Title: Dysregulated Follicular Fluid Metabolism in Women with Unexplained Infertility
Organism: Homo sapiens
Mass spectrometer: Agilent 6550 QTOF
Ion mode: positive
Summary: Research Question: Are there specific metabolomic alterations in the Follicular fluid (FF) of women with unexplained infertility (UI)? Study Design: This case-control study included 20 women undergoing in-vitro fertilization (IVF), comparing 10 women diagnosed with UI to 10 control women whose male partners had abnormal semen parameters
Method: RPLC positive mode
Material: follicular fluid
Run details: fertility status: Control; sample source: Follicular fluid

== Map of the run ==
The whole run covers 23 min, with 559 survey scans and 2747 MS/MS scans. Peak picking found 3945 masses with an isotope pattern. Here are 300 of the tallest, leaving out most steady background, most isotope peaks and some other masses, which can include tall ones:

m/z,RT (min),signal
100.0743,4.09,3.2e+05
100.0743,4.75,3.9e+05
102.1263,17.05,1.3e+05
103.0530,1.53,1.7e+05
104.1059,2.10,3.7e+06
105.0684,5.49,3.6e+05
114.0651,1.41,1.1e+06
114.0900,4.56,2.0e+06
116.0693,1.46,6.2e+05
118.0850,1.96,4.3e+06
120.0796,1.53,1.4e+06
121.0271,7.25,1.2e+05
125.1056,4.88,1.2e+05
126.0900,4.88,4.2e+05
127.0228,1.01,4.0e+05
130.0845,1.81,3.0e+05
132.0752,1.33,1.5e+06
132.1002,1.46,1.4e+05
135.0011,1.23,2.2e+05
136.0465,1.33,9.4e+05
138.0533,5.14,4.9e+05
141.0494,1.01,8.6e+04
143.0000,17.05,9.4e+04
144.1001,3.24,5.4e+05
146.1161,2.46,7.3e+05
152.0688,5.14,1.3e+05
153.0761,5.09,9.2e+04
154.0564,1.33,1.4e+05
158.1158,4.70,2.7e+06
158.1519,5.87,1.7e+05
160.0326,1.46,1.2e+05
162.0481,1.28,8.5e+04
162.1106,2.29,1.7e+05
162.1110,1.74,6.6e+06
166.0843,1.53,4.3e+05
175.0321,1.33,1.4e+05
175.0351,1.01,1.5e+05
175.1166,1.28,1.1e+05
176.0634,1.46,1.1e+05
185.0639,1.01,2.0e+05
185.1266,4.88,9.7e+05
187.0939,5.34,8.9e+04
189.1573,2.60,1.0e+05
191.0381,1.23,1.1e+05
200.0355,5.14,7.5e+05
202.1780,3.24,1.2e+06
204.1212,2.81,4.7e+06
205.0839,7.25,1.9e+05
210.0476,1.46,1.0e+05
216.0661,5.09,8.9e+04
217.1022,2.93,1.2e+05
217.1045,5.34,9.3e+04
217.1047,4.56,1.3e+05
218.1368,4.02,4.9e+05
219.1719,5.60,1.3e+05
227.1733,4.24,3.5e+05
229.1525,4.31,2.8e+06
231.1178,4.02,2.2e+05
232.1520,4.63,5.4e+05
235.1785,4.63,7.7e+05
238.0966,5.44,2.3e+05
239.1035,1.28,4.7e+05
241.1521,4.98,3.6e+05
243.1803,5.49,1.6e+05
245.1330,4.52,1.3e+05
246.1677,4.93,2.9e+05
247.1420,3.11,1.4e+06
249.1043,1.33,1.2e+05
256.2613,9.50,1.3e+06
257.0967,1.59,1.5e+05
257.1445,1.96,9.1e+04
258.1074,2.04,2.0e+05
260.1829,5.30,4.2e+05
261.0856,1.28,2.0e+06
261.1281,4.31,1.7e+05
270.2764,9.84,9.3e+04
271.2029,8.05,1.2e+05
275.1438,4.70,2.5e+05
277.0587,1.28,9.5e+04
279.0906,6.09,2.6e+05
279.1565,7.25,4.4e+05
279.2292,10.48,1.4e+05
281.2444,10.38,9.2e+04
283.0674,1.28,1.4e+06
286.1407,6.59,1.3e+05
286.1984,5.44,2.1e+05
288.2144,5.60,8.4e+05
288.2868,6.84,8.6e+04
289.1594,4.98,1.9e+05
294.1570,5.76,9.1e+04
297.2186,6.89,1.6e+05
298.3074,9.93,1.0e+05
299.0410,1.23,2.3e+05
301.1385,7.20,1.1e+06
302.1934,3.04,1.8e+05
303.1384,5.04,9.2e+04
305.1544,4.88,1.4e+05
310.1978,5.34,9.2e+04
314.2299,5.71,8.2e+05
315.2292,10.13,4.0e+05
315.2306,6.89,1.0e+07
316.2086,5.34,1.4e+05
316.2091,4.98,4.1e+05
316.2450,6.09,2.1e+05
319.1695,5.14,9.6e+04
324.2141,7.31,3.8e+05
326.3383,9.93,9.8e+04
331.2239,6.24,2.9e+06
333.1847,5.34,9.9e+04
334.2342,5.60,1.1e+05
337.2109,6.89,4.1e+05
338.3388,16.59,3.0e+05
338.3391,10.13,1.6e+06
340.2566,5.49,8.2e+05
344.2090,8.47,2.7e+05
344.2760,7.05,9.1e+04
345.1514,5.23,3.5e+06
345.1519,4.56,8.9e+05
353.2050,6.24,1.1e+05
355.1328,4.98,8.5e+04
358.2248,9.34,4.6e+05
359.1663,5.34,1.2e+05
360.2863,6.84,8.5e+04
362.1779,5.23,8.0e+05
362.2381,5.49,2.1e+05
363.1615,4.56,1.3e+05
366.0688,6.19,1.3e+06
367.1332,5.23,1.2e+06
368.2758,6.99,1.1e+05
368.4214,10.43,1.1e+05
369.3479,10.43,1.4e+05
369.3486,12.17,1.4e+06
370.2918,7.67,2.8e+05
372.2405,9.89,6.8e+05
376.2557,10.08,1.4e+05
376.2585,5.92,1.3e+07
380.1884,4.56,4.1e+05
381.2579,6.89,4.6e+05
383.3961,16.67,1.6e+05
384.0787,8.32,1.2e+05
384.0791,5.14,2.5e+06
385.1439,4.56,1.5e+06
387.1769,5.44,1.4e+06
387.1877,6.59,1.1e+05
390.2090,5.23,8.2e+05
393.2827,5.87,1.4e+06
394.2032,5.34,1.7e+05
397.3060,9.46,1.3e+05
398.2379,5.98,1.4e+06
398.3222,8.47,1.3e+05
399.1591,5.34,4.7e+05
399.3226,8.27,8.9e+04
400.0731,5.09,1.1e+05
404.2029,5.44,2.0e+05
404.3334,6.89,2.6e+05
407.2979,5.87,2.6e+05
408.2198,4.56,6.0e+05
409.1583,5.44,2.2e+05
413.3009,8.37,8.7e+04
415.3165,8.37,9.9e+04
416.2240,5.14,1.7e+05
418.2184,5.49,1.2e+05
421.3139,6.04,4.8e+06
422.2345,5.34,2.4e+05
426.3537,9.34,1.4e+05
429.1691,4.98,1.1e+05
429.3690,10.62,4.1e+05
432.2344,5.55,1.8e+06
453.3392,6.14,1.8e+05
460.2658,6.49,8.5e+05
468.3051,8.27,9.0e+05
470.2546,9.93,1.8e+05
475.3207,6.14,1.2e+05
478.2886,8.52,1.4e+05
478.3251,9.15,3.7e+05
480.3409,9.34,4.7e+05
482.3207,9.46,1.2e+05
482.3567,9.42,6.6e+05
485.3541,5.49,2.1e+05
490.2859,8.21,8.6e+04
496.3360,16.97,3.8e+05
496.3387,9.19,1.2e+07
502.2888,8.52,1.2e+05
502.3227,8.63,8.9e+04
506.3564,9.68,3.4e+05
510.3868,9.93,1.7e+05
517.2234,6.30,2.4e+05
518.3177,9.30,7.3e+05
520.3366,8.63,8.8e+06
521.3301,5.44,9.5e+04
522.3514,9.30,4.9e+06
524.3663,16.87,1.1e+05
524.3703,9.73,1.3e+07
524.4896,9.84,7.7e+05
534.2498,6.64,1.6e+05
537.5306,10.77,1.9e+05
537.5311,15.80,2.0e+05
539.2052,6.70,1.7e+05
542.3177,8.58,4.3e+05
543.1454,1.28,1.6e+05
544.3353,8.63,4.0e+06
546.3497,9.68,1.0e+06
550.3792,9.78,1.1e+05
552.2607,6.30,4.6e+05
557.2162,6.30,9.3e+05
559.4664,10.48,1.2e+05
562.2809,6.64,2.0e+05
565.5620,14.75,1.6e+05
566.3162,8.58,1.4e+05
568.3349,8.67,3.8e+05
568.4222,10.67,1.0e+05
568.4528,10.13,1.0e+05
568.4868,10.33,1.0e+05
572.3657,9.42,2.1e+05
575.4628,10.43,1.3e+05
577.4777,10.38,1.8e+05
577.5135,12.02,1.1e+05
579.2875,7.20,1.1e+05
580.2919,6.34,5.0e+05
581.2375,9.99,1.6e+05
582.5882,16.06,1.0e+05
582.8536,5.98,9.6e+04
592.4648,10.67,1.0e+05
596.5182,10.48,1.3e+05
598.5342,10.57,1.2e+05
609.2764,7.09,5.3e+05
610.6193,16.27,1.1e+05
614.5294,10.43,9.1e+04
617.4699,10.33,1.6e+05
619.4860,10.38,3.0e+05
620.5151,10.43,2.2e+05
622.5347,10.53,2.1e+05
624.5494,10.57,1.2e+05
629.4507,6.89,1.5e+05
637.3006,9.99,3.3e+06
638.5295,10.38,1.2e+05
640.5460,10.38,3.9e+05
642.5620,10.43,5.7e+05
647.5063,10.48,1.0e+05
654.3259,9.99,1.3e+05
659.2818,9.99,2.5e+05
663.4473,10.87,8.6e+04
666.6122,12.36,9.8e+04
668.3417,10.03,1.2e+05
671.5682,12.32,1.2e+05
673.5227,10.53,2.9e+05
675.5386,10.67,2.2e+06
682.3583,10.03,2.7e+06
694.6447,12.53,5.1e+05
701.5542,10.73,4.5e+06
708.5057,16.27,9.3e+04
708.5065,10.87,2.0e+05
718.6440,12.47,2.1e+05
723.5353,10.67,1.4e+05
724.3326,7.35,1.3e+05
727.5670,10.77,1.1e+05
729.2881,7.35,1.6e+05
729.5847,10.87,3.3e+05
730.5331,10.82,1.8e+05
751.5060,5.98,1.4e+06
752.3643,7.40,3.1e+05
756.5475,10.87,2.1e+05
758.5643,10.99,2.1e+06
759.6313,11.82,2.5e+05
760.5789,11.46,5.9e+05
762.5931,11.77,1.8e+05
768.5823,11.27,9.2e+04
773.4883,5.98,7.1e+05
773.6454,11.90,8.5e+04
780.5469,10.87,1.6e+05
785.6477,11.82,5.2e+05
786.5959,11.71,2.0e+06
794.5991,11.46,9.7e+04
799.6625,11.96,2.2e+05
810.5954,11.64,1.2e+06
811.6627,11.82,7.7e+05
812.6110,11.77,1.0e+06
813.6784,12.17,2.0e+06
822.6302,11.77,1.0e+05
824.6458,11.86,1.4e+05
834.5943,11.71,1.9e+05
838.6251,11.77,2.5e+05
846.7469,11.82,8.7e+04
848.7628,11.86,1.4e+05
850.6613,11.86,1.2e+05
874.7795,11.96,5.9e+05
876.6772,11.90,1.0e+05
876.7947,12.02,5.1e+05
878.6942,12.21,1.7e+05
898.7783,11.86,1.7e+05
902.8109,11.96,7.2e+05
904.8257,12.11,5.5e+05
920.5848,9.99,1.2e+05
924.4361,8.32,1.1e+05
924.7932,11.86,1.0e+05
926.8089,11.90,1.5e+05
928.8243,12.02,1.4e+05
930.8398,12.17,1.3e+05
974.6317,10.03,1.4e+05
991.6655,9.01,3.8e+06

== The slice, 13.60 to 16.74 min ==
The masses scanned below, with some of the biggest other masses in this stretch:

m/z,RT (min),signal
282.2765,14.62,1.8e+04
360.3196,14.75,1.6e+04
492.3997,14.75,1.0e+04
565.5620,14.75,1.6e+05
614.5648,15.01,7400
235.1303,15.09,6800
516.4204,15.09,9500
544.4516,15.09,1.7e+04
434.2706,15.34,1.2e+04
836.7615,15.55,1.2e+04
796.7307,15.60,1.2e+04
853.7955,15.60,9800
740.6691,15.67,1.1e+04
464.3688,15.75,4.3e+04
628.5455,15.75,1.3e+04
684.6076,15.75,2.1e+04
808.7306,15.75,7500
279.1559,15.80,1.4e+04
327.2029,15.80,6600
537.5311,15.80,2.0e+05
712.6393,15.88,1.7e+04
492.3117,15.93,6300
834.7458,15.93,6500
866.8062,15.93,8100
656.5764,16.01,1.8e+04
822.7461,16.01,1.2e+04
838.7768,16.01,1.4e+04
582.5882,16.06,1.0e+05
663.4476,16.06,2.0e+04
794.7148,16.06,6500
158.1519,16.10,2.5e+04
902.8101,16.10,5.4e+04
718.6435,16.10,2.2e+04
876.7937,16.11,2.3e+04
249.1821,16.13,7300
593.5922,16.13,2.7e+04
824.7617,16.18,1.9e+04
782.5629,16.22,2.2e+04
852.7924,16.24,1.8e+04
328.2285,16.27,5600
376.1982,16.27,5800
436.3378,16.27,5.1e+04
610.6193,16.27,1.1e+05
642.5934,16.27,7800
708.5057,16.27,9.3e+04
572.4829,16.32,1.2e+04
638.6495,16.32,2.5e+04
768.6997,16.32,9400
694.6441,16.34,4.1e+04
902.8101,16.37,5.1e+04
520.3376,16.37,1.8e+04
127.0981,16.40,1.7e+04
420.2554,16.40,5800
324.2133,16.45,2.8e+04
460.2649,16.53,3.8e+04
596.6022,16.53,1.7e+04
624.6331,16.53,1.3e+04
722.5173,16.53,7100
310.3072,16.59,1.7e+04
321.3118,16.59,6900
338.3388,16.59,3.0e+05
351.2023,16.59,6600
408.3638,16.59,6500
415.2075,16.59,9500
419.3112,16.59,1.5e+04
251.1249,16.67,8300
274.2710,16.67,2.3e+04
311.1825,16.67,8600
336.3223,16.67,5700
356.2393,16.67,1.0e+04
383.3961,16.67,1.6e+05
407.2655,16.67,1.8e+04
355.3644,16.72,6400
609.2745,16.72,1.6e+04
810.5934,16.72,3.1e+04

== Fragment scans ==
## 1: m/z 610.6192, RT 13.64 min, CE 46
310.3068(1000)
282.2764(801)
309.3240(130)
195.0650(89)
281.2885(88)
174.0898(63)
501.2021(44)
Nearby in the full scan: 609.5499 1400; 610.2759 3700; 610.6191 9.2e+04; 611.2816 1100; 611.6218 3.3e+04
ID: The ion is C38H80N3O2+. Another ion of the same compound would help confirm this.
Peak assignments:
  282.2764 C18H36NO+
  309.3240 C20H41N2+
  310.3068 C20H40NO+

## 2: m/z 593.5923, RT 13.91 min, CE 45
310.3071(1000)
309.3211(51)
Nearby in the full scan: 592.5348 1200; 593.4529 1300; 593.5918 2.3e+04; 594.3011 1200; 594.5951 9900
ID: Tentatively CCCCCCCCCCCCCCCCCC(=O)NCCNC(=O)CCCCCCCCCCCCCCCCC or a related isomer (C38H76N2O2, [M+H]+). Class: Fatty Acyls.
Ranked candidates for C38H76N2O2 [M+H]+:
  42% CCCCCCCCCCCCCCCCCC(=O)NCCNC(=O)CCCCCCCCCCCCCCCCC
  58% something else
Peak assignments:
  309.3211 C20H41N2+
  310.3071 C20H40NO+

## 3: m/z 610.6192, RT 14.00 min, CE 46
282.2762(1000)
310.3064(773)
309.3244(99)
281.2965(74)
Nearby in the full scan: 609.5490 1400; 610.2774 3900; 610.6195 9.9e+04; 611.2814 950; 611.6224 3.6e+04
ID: Tentative composition C38H80N3O2+. Another ion of the same compound would help confirm this.
Peak assignments:
  282.2762 C18H36NO+
  309.3244 C20H41N2+
  310.3064 C20H40NO+

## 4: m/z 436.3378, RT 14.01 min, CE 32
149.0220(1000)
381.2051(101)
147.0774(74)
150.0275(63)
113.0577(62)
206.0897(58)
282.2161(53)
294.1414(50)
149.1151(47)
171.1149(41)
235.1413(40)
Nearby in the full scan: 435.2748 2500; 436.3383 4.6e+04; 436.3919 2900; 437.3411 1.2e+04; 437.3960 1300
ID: Tentative composition C26H46NO4+. Class: Benzene and substituted derivatives.
Ranked candidates for C26H42O4 [M+NH4]+:
  10% Dinonyl phthalate, CCCCCCCCCOC(=O)c1ccccc1C(=O)OCCCCCCCCC
  4% Octyl decyl phthalate, CCCCCCCCCCOC(=O)c1ccccc1C(=O)OCCCCCCCC
  86% something else
Peak assignments:
  113.0577 C6H9O2+
  149.0220 C8H5O3+
  149.1151 C7H17O3+
  171.1149 C13H15+

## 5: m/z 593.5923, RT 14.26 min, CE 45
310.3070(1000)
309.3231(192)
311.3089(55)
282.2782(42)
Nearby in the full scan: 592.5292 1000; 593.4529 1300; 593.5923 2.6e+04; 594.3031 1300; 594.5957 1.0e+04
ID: Ion C38H77N2O2+, likely [M+H]+ of C38H76N2O2; structure open.
Ranked candidates for C38H76N2O2 [M+H]+:
  57% CCCCCCCCCCCCCCCCCC(=O)NCCNC(=O)CCCCCCCCCCCCCCCCC
  4% N-(2-aminoethyl)-N-octadecanoyloctadecanamide, CCCCCCCCCCCCCCCCCC(=O)N(CCN)C(=O)CCCCCCCCCCCCCCCCC
  39% something else
Peak assignments:
  309.3231 C20H41N2+
  310.3070 C20H40NO+

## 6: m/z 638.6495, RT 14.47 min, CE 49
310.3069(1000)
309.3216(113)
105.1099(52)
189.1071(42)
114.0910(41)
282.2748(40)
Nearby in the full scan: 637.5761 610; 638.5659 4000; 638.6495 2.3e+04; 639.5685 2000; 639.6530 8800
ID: Tentative formulas, best first: C40H84N3O2+, score 0.16.

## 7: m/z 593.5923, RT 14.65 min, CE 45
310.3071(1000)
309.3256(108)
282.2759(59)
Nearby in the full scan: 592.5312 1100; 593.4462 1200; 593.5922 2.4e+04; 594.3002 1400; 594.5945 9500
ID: Tentatively CCCCCCCCCCCCCCCCCC(=O)NCCNC(=O)CCCCCCCCCCCCCCCCC or a related isomer (C38H76N2O2, [M+H]+). Class: Fatty Acyls.
Peak assignments:
  282.2759 C18H36NO+
  310.3071 C20H40NO+

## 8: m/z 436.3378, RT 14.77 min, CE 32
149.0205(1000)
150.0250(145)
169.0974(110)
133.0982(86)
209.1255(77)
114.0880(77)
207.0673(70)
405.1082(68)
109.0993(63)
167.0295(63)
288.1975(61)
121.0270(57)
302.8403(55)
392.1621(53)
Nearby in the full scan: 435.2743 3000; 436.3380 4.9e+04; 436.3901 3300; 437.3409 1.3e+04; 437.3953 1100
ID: Tentative composition C26H46NO4+. A better scan would help confirm this. Some main peaks are unassigned, so the spectrum may be mixed.

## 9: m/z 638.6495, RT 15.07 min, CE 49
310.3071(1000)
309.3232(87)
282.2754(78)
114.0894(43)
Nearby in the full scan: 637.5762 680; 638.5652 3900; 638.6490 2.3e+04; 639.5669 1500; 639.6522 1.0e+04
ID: Tentative formulas, best first: C40H84N3O2+, score 0.22.

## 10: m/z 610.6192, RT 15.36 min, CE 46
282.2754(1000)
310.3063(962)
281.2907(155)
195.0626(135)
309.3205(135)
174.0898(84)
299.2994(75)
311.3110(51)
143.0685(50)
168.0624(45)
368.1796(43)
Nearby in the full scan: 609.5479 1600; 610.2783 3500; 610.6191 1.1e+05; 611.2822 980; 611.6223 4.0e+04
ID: The ion is C38H80N3O2+. Another ion of the same compound would help confirm this.
Peak assignments:
  281.2907 C18H37N2+
  282.2754 C18H36NO+
  310.3063 C20H40NO+

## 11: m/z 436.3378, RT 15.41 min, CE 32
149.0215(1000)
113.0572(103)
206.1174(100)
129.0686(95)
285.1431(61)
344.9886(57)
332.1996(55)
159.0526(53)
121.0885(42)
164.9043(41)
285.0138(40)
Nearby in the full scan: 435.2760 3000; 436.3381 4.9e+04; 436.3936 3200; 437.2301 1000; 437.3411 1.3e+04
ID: Tentative composition C26H46NO4+. Class: Benzene and substituted derivatives.
Peak assignments:
  129.0686 C10H9+
  149.0215 C8H5O3+

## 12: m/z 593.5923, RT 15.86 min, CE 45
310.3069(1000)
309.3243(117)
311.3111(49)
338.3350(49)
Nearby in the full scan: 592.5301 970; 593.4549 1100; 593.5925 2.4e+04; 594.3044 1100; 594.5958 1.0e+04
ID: Ion C38H77N2O2+, likely [M+H]+ of C38H76N2O2; structure open.
Ranked candidates for C38H76N2O2 [M+H]+:
  57% CCCCCCCCCCCCCCCCCC(=O)NCCNC(=O)CCCCCCCCCCCCCCCCC
  4% N-(2-aminoethyl)-N-octadecanoyloctadecanamide, CCCCCCCCCCCCCCCCCC(=O)N(CCN)C(=O)CCCCCCCCCCCCCCCCC
  39% something else
Peak assignments:
  309.3243 C20H41N2+
  310.3069 C20H40NO+

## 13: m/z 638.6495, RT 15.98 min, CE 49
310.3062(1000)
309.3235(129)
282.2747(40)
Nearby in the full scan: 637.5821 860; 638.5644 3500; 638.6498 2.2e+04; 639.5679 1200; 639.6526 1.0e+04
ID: Tentative formulas, best first: C40H84N3O2+, score 0.21.

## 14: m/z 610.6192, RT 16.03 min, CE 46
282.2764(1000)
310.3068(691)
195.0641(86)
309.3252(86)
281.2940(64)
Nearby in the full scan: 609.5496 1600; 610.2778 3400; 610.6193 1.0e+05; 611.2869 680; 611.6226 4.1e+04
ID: Tentative composition C38H80N3O2+. Another ion of the same compound would help confirm this.
Peak assignments:
  282.2764 C18H36NO+
  310.3068 C20H40NO+

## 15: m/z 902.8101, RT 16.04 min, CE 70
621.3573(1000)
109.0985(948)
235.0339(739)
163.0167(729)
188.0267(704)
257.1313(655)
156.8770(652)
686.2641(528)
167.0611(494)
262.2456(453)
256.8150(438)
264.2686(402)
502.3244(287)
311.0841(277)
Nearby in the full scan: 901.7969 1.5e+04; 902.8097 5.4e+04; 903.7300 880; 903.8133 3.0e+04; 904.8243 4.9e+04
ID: Tentative composition C57H108NO6+. A better scan would help confirm this. Some main peaks are unassigned, so the spectrum may be mixed.

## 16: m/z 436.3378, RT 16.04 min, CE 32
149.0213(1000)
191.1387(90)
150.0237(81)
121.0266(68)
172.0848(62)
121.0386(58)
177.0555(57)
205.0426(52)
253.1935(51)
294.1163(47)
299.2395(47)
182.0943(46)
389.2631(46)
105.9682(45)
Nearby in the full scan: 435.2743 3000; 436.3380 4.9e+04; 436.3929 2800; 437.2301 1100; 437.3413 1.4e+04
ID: Tentative composition C26H46NO4+.
Peak assignments:
  121.0266 C7H5O2+
  149.0213 C8H5O3+
  182.0943 C13H12N+

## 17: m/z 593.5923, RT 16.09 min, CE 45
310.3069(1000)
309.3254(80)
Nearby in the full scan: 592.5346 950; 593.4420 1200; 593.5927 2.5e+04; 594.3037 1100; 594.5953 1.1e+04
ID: Tentatively CCCCCCCCCCCCCCCCCC(=O)NCCNC(=O)CCCCCCCCCCCCCCCCC or a related isomer (C38H76N2O2, [M+H]+). A better scan would help confirm this.
Peak assignments:
  310.3069 C20H40NO+

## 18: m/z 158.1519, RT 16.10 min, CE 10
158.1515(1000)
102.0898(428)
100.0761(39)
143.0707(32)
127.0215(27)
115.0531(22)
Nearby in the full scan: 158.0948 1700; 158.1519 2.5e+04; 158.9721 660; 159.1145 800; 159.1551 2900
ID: Ion C9H20NO+, likely [M+H]+ of C9H19NO; structure open. A better scan would help confirm this.
Ranked candidates for C9H19NO [M+H]+:
  5% N-(2-methylpropyl)pentanamide, CCCCC(=O)NCC(C)C
  3% N,N-dibutylformamide, CCCCN(C=O)CCCC
  3% 3-methyl-N-(2-methylpropyl)butanamide, CC(C)CNC(=O)CC(C)C
  89% something else
Peak assignments:
  102.0898 C5H12NO+ (C4H8 lost)
  158.1515 C9H20NO+ precursor

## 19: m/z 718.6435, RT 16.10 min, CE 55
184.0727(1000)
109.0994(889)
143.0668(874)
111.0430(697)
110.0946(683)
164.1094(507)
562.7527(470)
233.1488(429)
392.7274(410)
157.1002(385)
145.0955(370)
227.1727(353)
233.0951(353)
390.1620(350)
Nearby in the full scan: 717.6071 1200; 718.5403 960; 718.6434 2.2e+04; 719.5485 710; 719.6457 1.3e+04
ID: Low-mass fragments fit 157.1002 C12H13+, 145.0955 C6H13N2O2+, 111.0430 C6H7O2+, 110.0946 C7H12N+, 109.0994 C8H13+.

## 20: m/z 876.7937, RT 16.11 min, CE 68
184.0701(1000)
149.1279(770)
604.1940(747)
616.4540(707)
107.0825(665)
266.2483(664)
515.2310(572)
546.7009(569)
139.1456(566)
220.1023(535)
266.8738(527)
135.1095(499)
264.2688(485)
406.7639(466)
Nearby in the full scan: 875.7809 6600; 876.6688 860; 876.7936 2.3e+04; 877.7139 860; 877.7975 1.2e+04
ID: Low-mass fragments fit 139.1456 C10H19+.

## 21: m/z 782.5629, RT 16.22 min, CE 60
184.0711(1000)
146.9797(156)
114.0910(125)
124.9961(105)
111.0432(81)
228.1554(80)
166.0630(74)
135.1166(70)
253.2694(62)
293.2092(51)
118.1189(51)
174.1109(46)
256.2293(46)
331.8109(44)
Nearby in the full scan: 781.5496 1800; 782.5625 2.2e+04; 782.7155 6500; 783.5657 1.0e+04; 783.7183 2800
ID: Ion C44H81NO8P+, likely [M+H]+ of C44H80NO8P; structure open. Class: Glycerophospholipids.
Peak assignments:
  111.0432 C6H7O2+
  114.0910 C6H12NO+
  166.0630 C12H8N+
  174.1109 C8H16NO3+
  184.0711 C5H15NO4P+
  228.1554 C12H22NO3+
  293.2092 C18H29O3+

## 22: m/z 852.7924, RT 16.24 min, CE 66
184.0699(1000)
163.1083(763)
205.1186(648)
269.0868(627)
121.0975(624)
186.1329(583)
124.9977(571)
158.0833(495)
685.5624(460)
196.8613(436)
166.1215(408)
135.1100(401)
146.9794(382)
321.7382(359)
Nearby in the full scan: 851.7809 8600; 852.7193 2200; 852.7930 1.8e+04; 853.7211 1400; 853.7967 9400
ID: Low-mass fragments fit 166.1215 C10H16NO+.

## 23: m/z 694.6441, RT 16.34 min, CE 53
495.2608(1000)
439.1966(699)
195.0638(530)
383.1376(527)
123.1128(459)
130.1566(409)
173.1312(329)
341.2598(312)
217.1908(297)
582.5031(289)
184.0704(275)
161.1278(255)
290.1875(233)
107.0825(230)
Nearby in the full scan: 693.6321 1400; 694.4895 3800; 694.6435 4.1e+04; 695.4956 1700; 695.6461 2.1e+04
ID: Tentative composition C47H84NO2+. Some main peaks are unassigned, so the spectrum may be mixed.

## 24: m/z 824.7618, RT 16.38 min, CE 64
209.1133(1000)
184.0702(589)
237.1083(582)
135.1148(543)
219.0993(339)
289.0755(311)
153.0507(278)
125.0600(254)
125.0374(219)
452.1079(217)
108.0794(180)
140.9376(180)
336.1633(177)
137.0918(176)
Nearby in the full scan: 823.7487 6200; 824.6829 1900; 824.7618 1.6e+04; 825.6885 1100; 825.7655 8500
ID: Low-mass fragments fit 135.1148 C10H15+, 108.0794 C7H10N+.

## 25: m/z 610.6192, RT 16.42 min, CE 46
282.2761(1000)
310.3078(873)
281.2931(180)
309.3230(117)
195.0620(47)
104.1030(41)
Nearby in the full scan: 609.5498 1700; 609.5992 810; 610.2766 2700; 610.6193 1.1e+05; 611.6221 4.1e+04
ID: Tentative composition C38H80N3O2+. Another ion of the same compound would help confirm this.
Peak assignments:
  281.2931 C18H37N2+
  282.2761 C18H36NO+
  309.3230 C20H41N2+
  310.3078 C20H40NO+

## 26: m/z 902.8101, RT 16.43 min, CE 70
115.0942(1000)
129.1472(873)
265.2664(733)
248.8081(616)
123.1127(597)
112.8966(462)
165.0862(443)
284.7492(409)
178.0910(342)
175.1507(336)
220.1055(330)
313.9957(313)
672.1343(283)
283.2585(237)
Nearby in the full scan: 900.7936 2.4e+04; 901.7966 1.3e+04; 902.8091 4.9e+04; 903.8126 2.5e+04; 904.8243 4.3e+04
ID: Tentative composition C57H108NO6+. Some main peaks are unassigned, so the spectrum may be mixed.

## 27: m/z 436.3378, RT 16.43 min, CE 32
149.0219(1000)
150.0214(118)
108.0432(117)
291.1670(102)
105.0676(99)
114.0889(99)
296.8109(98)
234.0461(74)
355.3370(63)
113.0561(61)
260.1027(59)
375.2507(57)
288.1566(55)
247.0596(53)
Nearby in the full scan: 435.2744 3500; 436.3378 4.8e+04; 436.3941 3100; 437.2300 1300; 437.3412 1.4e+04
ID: Tentative composition C26H46NO4+. Class: Benzene and substituted derivatives.
Peak assignments:
  149.0219 C8H5O3+

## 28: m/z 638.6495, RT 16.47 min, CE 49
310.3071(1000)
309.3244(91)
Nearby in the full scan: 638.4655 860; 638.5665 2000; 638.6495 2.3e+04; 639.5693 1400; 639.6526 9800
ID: Tentative formulas, best first: C40H84N3O2+, score 0.17.

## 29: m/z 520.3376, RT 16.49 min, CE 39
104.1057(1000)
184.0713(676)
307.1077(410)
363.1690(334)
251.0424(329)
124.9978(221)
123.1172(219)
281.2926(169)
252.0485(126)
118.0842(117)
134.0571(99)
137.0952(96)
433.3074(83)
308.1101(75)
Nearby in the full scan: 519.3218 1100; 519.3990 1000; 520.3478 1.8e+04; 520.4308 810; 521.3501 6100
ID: Ion C26H51NO7P+, likely [M+H]+ of C26H50NO7P; structure open. Class: Glycerophospholipids.
Peak assignments:
  104.1057 C5H14NO+
  118.0842 C5H12NO2+
  124.9978 C2H6O4P+
  137.0952 C9H13O+
  184.0713 C5H15NO4P+
  251.0424 C12H12O4P+

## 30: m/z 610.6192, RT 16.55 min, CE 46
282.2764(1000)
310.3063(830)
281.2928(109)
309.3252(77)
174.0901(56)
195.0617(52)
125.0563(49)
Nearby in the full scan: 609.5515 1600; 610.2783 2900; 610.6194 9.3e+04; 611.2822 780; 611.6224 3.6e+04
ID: Tentative composition C38H80N3O2+. Another ion of the same compound would help confirm this.
Peak assignments:
  281.2928 C18H37N2+
  282.2764 C18H36NO+
  310.3063 C20H40NO+

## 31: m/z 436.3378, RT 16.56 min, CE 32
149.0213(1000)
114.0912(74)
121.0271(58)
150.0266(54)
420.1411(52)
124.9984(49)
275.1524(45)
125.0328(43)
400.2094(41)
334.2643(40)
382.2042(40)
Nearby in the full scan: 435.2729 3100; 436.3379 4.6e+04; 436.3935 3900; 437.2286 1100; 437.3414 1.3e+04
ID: Tentative composition C26H46NO4+. Class: Benzene and substituted derivatives.
Peak assignments:
  121.0271 C7H5O2+
  149.0213 C8H5O3+

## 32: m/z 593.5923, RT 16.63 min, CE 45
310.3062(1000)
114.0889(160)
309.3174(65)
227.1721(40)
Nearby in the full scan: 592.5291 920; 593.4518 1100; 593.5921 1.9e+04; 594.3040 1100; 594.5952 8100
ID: Tentative composition C38H77N2O2+.
Ranked candidates for C38H76N2O2 [M+H]+:
  37% CCCCCCCCCCCCCCCCCC(=O)NCCNC(=O)CCCCCCCCCCCCCCCCC
  6% CC(C)CCCCCCCCCCCCCCC(=O)NCCNC(=O)CCCCCCCCCCCCCCC(C)C
  57% something else
Peak assignments:
  227.1721 C12H23N2O2+
  310.3062 C20H40NO+

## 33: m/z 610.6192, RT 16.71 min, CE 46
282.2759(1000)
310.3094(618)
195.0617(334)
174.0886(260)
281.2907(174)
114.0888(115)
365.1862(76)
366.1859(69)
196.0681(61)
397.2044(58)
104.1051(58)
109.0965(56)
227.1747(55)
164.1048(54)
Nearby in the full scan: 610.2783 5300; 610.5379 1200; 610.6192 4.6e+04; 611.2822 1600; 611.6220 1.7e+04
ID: Tentative composition C38H80N3O2+. Another ion of the same compound would help confirm this.

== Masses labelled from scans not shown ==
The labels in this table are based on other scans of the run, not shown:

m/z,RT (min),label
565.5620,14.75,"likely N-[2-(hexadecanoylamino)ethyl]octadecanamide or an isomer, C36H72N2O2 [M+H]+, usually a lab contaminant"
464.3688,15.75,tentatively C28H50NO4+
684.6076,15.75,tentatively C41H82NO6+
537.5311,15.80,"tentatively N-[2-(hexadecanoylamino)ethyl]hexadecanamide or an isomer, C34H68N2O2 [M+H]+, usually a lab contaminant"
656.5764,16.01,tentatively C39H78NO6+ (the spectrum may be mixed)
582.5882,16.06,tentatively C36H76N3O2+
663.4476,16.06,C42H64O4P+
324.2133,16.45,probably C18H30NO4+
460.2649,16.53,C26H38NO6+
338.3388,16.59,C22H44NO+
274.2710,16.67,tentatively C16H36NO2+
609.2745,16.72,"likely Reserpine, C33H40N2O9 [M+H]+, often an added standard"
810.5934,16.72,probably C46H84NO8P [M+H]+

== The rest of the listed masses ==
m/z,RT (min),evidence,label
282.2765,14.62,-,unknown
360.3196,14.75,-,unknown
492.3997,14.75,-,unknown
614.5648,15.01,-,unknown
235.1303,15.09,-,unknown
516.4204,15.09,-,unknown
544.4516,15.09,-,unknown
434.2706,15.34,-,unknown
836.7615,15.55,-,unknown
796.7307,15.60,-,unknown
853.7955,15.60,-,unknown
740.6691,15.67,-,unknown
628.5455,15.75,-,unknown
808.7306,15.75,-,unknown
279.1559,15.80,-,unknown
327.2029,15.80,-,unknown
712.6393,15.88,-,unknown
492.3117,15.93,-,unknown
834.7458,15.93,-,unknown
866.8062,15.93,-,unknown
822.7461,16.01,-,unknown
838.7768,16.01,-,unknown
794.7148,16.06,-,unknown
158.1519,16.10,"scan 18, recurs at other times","probably C9H19NO [M+H]+ (perhaps background, or a peak's tail)"
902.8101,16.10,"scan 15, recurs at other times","tentatively C57H108NO6+ (the spectrum may be mixed) (perhaps background, or a peak's tail)"
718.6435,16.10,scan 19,unknown
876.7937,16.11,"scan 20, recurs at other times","unknown (perhaps background, or a peak's tail)"
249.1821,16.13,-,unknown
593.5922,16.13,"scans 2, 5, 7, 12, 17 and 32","tentatively CCCCCCCCCCCCCCCCCC(=O)NCCNC(=O)CCCCCCCCCCCCCCCCC or an isomer, C38H76N2O2 [M+H]+, usually a lab contaminant"
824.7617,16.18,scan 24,unknown
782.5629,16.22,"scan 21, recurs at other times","probably C44H80NO8P [M+H]+ (perhaps background, or a peak's tail)"
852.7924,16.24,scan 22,unknown
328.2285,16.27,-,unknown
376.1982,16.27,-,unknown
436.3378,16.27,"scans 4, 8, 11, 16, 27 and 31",tentatively C26H46NO4+
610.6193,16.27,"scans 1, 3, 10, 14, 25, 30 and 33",probably C38H80N3O2+
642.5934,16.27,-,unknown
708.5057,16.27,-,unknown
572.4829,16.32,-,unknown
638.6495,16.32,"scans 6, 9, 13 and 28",unknown
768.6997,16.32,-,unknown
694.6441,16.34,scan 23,tentatively C47H84NO2+ (the spectrum may be mixed)
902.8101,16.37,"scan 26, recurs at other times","tentatively C57H108NO6+ (the spectrum may be mixed) (perhaps background, or a peak's tail)"
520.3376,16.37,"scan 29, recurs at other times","probably C26H50NO7P [M+H]+ (perhaps background, or a peak's tail)"
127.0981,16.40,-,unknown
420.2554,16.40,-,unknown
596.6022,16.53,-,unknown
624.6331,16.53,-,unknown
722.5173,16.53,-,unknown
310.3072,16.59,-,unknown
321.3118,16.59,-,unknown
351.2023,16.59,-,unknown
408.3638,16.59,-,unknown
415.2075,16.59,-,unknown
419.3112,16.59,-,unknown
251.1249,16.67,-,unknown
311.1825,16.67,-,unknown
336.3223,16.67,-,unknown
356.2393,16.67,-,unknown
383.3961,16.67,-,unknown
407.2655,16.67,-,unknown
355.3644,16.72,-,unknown